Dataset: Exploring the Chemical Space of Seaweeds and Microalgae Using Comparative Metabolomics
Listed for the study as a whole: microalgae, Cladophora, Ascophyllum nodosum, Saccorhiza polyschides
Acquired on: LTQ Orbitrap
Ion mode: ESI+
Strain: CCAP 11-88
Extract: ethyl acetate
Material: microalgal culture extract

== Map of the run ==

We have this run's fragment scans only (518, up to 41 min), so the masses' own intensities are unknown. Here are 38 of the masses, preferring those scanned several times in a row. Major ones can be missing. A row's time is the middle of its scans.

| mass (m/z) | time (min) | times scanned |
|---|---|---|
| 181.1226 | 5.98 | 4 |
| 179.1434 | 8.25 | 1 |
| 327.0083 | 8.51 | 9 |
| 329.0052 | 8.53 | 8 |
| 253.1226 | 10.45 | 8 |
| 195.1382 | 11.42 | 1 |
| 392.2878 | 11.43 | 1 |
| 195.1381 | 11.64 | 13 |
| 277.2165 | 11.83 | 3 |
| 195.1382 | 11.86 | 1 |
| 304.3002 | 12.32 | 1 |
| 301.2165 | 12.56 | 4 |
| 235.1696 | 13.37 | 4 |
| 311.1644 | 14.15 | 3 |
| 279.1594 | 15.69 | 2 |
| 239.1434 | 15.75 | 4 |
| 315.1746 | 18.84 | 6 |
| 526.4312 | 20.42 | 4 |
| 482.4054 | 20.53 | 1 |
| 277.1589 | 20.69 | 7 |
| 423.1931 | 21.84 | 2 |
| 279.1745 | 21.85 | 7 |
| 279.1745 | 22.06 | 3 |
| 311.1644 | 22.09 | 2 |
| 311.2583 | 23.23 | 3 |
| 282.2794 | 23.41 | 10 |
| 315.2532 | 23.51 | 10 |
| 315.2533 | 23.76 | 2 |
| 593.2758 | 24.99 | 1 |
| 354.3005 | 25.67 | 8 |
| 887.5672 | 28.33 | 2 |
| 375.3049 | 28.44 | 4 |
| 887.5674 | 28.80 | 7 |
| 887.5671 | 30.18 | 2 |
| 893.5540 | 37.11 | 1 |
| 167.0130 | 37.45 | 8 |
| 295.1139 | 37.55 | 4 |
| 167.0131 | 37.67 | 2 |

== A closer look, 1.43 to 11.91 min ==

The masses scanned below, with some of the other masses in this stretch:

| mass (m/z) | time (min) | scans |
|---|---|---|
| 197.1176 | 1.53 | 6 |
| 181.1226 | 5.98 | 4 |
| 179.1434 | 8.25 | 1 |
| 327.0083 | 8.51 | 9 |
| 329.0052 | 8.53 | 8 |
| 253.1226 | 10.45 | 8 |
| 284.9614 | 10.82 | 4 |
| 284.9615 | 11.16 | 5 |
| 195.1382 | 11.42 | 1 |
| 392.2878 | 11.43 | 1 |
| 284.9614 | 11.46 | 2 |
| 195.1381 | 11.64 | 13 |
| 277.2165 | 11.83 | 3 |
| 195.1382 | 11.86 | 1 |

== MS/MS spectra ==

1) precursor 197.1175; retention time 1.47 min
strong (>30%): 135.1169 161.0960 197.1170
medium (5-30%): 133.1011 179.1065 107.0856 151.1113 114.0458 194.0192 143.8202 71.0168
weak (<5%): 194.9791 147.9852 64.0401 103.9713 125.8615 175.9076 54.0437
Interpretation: Level 3: C11H16O3 | [M+H]+ | Loliolide or isomer | CC1(C)CC(O)CC2(C)OC(=O)C=C12.
Annotated peaks: 107.0856: C8H11+; 133.1011: C10H13+; 135.1169: C10H15+; 151.1113: C10H15O+; 161.0960: C11H13O+; 179.1065: C11H15O2+; 197.1170: C11H17O3+ precursor

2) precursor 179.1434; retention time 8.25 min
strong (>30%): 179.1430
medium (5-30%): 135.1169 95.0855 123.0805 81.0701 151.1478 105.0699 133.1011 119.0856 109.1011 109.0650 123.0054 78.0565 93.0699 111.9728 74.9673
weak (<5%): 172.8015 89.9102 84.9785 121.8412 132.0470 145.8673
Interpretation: Ion formula C12H19O+; adduct and structure open.
Annotated peaks: 81.0701: C6H9+; 93.0699: C7H9+; 95.0855: C7H11+; 105.0699: C8H9+; 109.0650: C7H9O+; 109.1011: C8H13+; 119.0856: C9H11+; 123.0805: C8H11O+; 133.1011: C10H13+; 135.1169: C10H15+; 151.1478: C11H19+; 179.1430: C12H19O+ precursor

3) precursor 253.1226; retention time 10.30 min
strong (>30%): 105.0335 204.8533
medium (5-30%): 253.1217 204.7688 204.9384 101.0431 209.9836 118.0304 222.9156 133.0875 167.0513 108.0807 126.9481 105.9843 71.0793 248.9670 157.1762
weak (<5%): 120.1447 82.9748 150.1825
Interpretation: Tentative composition C17H17O2+. This scan alone may not settle the call.
Annotated peaks: 105.0335: C7H5O+; 253.1217: C17H17O2+ precursor

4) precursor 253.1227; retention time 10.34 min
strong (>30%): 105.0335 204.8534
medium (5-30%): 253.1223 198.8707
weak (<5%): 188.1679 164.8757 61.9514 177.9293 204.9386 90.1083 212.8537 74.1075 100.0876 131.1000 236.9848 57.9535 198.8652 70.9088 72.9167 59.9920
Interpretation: Tentative composition C17H17O2+. This scan alone may not settle the call.
Annotated peaks: 105.0335: C7H5O+; 253.1223: C17H17O2+ precursor

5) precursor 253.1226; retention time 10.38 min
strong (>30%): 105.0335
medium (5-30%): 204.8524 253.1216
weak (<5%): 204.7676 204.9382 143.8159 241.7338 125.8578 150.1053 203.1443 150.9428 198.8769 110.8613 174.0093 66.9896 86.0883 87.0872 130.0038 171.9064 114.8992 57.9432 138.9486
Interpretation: Likely formula C17H16O2 ([M+H]+, ion C17H17O2+). This scan alone may not settle the call.
Annotated peaks: 105.0335: C7H5O+; 253.1216: C17H17O2+ precursor

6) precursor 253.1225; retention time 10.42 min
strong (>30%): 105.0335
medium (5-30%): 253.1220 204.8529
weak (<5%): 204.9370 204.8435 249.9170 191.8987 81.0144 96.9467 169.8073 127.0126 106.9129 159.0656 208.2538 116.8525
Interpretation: Tentative composition C17H17O2+. This scan alone may not settle the call.
Annotated peaks: 105.0335: C7H5O+; 253.1220: C17H17O2+ precursor

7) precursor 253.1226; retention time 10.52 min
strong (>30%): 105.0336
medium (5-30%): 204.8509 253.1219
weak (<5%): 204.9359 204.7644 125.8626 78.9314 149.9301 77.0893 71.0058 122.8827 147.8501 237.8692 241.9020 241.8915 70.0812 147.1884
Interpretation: Tentative composition C17H17O2+. This scan alone may not settle the call.
Annotated peaks: 105.0336: C7H5O+; 253.1219: C17H17O2+ precursor

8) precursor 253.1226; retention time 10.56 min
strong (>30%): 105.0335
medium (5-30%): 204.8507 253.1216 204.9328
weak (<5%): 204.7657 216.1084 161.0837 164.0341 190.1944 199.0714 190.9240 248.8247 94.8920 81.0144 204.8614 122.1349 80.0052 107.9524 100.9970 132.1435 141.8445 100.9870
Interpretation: Tentative composition C17H17O2+. This scan alone may not settle the call.
Annotated peaks: 105.0335: C7H5O+; 253.1216: C17H17O2+ precursor

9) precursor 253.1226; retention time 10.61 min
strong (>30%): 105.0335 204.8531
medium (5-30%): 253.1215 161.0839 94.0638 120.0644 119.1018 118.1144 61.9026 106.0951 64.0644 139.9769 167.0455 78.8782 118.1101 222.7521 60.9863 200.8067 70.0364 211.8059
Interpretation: Tentative composition C17H17O2+. This scan alone may not settle the call.
Annotated peaks: 105.0335: C7H5O+; 253.1215: C17H17O2+ precursor

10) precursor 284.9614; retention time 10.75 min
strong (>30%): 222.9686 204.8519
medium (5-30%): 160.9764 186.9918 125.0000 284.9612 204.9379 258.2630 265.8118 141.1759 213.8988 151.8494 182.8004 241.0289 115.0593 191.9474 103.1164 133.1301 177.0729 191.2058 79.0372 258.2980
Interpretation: [M+H]+ of C6H12Cl3O4P, probably Tris(2-chloroethyl) phosphate, O=P(OCCCl)(OCCCl)OCCCl.
Ranked candidates for C6H12Cl3O4P [M+H]+: 0.87 Tris(2-chloroethyl) phosphate, O=P(OCCCl)(OCCCl)OCCCl; 0.13 other

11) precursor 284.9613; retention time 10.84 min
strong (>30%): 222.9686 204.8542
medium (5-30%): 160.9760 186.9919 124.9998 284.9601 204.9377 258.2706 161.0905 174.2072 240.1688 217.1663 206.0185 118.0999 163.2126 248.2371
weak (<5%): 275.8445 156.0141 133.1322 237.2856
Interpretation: [M+H]+ of C6H12Cl3O4P, probably Tris(2-chloroethyl) phosphate, O=P(OCCCl)(OCCCl)OCCCl. This scan alone may not settle the call.
Ranked candidates for C6H12Cl3O4P [M+H]+: 0.81 Tris(2-chloroethyl) phosphate, O=P(OCCCl)(OCCCl)OCCCl; 0.19 other

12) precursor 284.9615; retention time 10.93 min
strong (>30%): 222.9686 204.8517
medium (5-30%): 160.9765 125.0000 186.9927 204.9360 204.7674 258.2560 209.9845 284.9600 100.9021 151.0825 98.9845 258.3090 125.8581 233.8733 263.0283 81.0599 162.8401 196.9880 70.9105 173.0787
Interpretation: Tentatively Tris(2-chloroethyl) phosphate, O=P(OCCCl)(OCCCl)OCCCl (C6H12Cl3O4P, [M+H]+).
Ranked candidates for C6H12Cl3O4P [M+H]+: 0.62 Tris(2-chloroethyl) phosphate, O=P(OCCCl)(OCCCl)OCCCl; 0.38 other

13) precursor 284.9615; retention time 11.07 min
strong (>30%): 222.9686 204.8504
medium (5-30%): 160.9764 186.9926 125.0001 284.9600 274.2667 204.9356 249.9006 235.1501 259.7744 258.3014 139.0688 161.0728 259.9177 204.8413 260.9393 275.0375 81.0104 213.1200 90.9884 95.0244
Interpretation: [M+H]+ of C6H12Cl3O4P, probably Tris(2-chloroethyl) phosphate, O=P(OCCCl)(OCCCl)OCCCl.
Ranked candidates for C6H12Cl3O4P [M+H]+: 0.87 Tris(2-chloroethyl) phosphate, O=P(OCCCl)(OCCCl)OCCCl; 0.13 other

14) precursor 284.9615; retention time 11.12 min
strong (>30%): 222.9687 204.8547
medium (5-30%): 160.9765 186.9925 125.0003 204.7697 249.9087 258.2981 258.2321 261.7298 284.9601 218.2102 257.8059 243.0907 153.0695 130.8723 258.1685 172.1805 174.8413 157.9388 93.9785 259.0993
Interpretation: [M+H]+ of C6H12Cl3O4P, probably Tris(2-chloroethyl) phosphate, O=P(OCCCl)(OCCCl)OCCCl.
Ranked candidates for C6H12Cl3O4P [M+H]+: 0.87 Tris(2-chloroethyl) phosphate, O=P(OCCCl)(OCCCl)OCCCl; 0.13 other

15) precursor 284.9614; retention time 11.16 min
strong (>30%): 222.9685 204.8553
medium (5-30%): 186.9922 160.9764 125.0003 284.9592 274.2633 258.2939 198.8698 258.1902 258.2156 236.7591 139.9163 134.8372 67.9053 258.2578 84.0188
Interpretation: [M+H]+ of C6H12Cl3O4P, probably Tris(2-chloroethyl) phosphate, O=P(OCCCl)(OCCCl)OCCCl. This scan alone may not settle the call.
Ranked candidates for C6H12Cl3O4P [M+H]+: 0.81 Tris(2-chloroethyl) phosphate, O=P(OCCCl)(OCCCl)OCCCl; 0.19 other

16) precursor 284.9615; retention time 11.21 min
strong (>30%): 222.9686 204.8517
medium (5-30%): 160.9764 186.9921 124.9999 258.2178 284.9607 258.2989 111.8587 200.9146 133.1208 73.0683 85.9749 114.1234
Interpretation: [M+H]+ of C6H12Cl3O4P, probably Tris(2-chloroethyl) phosphate, O=P(OCCCl)(OCCCl)OCCCl. This scan alone may not settle the call.
Ranked candidates for C6H12Cl3O4P [M+H]+: 0.81 Tris(2-chloroethyl) phosphate, O=P(OCCCl)(OCCCl)OCCCl; 0.19 other

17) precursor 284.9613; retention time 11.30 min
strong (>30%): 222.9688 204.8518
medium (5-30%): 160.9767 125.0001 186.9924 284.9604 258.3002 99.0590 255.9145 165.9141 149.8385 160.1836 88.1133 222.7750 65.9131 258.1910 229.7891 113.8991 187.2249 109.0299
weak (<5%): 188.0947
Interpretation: [M+H]+ of C6H12Cl3O4P, probably Tris(2-chloroethyl) phosphate, O=P(OCCCl)(OCCCl)OCCCl.

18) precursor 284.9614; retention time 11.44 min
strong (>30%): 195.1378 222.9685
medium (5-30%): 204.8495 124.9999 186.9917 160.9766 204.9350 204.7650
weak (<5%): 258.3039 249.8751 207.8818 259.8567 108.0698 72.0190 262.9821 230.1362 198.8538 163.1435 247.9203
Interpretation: Ion formula C6H13Cl3O4P+; adduct and structure open. Much of the strong signal is not assigned to this ion.

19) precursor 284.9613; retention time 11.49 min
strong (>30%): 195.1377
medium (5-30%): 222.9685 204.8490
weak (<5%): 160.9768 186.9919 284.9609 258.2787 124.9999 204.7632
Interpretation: Ion formula C6H13Cl3O4P+; adduct and structure open. Much of the strong signal is not assigned to this ion.

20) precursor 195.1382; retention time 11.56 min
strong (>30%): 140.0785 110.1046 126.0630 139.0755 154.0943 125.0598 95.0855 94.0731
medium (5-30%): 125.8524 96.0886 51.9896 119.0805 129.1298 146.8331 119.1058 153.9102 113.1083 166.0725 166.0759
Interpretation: Ion formula C12H19O2+; adduct and structure open. This scan alone may not settle the call. Much of the strong signal is not assigned to this ion.

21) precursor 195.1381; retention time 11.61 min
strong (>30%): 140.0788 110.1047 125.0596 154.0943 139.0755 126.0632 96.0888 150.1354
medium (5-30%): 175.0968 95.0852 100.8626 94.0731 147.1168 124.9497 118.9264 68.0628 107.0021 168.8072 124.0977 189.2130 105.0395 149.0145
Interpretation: Ion formula C12H19O2+; adduct and structure open. This scan alone may not settle the call. Much of the strong signal is not assigned to this ion.

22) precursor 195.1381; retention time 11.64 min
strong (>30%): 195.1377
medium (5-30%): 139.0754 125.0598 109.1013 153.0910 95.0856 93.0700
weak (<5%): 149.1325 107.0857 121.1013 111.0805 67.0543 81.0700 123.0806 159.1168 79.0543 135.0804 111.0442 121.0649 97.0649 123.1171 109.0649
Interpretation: Ion formula C12H19O2+; adduct and structure open.
Annotated peaks: 67.0543: C5H7+; 79.0543: C6H7+; 81.0700: C6H9+; 93.0700: C7H9+; 95.0856: C7H11+; 97.0649: C6H9O+; 107.0857: C8H11+; 109.0649: C7H9O+; 109.1013: C8H13+; 111.0442: C6H7O2+; 111.0805: C7H11O+; 121.0649: C8H9O+; 121.1013: C9H13+; 123.0806: C8H11O+; 123.1171: C9H15+; 125.0598: C7H9O2+; 135.0804: C9H11O+; 139.0754: C8H11O2+; 149.1325: C11H17+; 153.0910: C9H13O2+; 159.1168: C12H15+; 195.1377: C12H19O2+ precursor

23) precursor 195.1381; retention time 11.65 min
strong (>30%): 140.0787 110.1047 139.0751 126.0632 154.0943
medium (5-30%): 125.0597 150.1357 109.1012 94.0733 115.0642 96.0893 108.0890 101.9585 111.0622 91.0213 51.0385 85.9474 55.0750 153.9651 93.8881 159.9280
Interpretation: Ion formula C12H19O2+; adduct and structure open. This scan alone may not settle the call. Much of the strong signal is not assigned to this ion.

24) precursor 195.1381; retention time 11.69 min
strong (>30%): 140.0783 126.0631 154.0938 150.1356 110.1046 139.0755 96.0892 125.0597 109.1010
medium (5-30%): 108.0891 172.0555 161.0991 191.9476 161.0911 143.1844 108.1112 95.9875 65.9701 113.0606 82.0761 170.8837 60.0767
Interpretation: Ion formula C12H19O2+; adduct and structure open. This scan alone may not settle the call. Much of the strong signal is not assigned to this ion.

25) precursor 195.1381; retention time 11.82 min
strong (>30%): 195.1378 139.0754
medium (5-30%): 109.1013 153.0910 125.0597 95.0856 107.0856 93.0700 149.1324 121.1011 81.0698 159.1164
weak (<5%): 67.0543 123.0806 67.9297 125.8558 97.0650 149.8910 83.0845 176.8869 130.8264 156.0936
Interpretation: Likely formula C12H18O2 ([M+H]+, ion C12H19O2+).
Annotated peaks: 67.0543: C5H7+; 81.0698: C6H9+; 93.0700: C7H9+; 95.0856: C7H11+; 97.0650: C6H9O+; 107.0856: C8H11+; 109.1013: C8H13+; 121.1011: C9H13+; 123.0806: C8H11O+; 125.0597: C7H9O2+; 139.0754: C8H11O2+; 149.1324: C11H17+; 153.0910: C9H13O2+; 159.1164: C12H15+; 195.1378: C12H19O2+ precursor

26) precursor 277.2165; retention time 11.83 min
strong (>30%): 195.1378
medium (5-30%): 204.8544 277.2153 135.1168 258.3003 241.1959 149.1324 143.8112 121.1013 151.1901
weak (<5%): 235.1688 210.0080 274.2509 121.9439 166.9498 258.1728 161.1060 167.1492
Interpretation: Ion formula C18H29O2+; adduct and structure open. This scan alone may not settle the call.
Annotated peaks: 121.1013: C9H13+; 135.1168: C10H15+; 149.1324: C11H17+; 195.1378: C12H19O2+; 235.1688: C15H23O2+; 241.1959: C18H25+; 277.2153: C18H29O2+ precursor

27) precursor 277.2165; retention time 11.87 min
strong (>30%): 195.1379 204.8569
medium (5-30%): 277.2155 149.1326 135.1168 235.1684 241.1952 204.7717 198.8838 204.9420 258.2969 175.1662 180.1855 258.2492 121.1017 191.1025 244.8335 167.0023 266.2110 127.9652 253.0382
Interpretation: Ion formula C18H29O2+; adduct and structure open. This scan alone may not settle the call.
Annotated peaks: 121.1017: C9H13+; 135.1168: C10H15+; 149.1326: C11H17+; 195.1379: C12H19O2+; 235.1684: C15H23O2+; 241.1952: C18H25+; 277.2155: C18H29O2+ precursor

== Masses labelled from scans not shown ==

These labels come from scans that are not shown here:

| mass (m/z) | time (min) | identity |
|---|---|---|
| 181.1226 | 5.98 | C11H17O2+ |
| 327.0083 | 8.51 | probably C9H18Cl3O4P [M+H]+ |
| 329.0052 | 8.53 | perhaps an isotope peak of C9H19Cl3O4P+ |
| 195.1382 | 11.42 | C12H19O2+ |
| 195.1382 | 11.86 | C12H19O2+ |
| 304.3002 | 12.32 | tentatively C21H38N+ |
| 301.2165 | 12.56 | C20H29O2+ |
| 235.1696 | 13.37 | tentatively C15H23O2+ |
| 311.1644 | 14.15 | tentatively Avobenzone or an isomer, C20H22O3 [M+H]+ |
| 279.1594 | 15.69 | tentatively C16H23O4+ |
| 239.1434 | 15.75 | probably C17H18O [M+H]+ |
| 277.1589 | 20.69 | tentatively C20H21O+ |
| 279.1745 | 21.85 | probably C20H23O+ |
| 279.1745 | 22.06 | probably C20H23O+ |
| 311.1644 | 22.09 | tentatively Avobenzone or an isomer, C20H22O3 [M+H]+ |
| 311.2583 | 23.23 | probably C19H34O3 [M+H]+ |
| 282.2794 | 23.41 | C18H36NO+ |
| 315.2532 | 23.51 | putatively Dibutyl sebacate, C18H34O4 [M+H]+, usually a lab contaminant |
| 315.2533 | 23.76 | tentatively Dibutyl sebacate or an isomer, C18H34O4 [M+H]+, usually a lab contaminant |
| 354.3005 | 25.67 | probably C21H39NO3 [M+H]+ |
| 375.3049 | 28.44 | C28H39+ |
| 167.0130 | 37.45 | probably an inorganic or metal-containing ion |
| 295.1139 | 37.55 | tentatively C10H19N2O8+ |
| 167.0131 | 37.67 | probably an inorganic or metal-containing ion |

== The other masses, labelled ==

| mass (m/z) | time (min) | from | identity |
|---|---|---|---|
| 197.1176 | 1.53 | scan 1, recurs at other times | tentatively Loliolide or an isomer, C11H16O3 [M+H]+ (perhaps background, or a peak's tail) |
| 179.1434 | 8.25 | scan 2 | C12H19O+ |
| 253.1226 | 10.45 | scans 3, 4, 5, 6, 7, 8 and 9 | probably C17H16O2 [M+H]+ |
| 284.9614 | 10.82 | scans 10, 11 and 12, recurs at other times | likely Tris(2-chloroethyl) phosphate, C6H12Cl3O4P [M+H]+, usually a lab contaminant (perhaps background, or a peak's tail) |
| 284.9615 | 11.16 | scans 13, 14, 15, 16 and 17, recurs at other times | likely Tris(2-chloroethyl) phosphate, C6H12Cl3O4P [M+H]+, usually a lab contaminant (perhaps background, or a peak's tail) |
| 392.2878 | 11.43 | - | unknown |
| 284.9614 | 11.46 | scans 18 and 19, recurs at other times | probably C6H13Cl3O4P+ (the spectrum may be mixed) (perhaps background, or a peak's tail) |
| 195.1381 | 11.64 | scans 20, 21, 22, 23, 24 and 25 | probably C12H18O2 [M+H]+ |
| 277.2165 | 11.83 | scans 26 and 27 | probably C18H29O2+ |
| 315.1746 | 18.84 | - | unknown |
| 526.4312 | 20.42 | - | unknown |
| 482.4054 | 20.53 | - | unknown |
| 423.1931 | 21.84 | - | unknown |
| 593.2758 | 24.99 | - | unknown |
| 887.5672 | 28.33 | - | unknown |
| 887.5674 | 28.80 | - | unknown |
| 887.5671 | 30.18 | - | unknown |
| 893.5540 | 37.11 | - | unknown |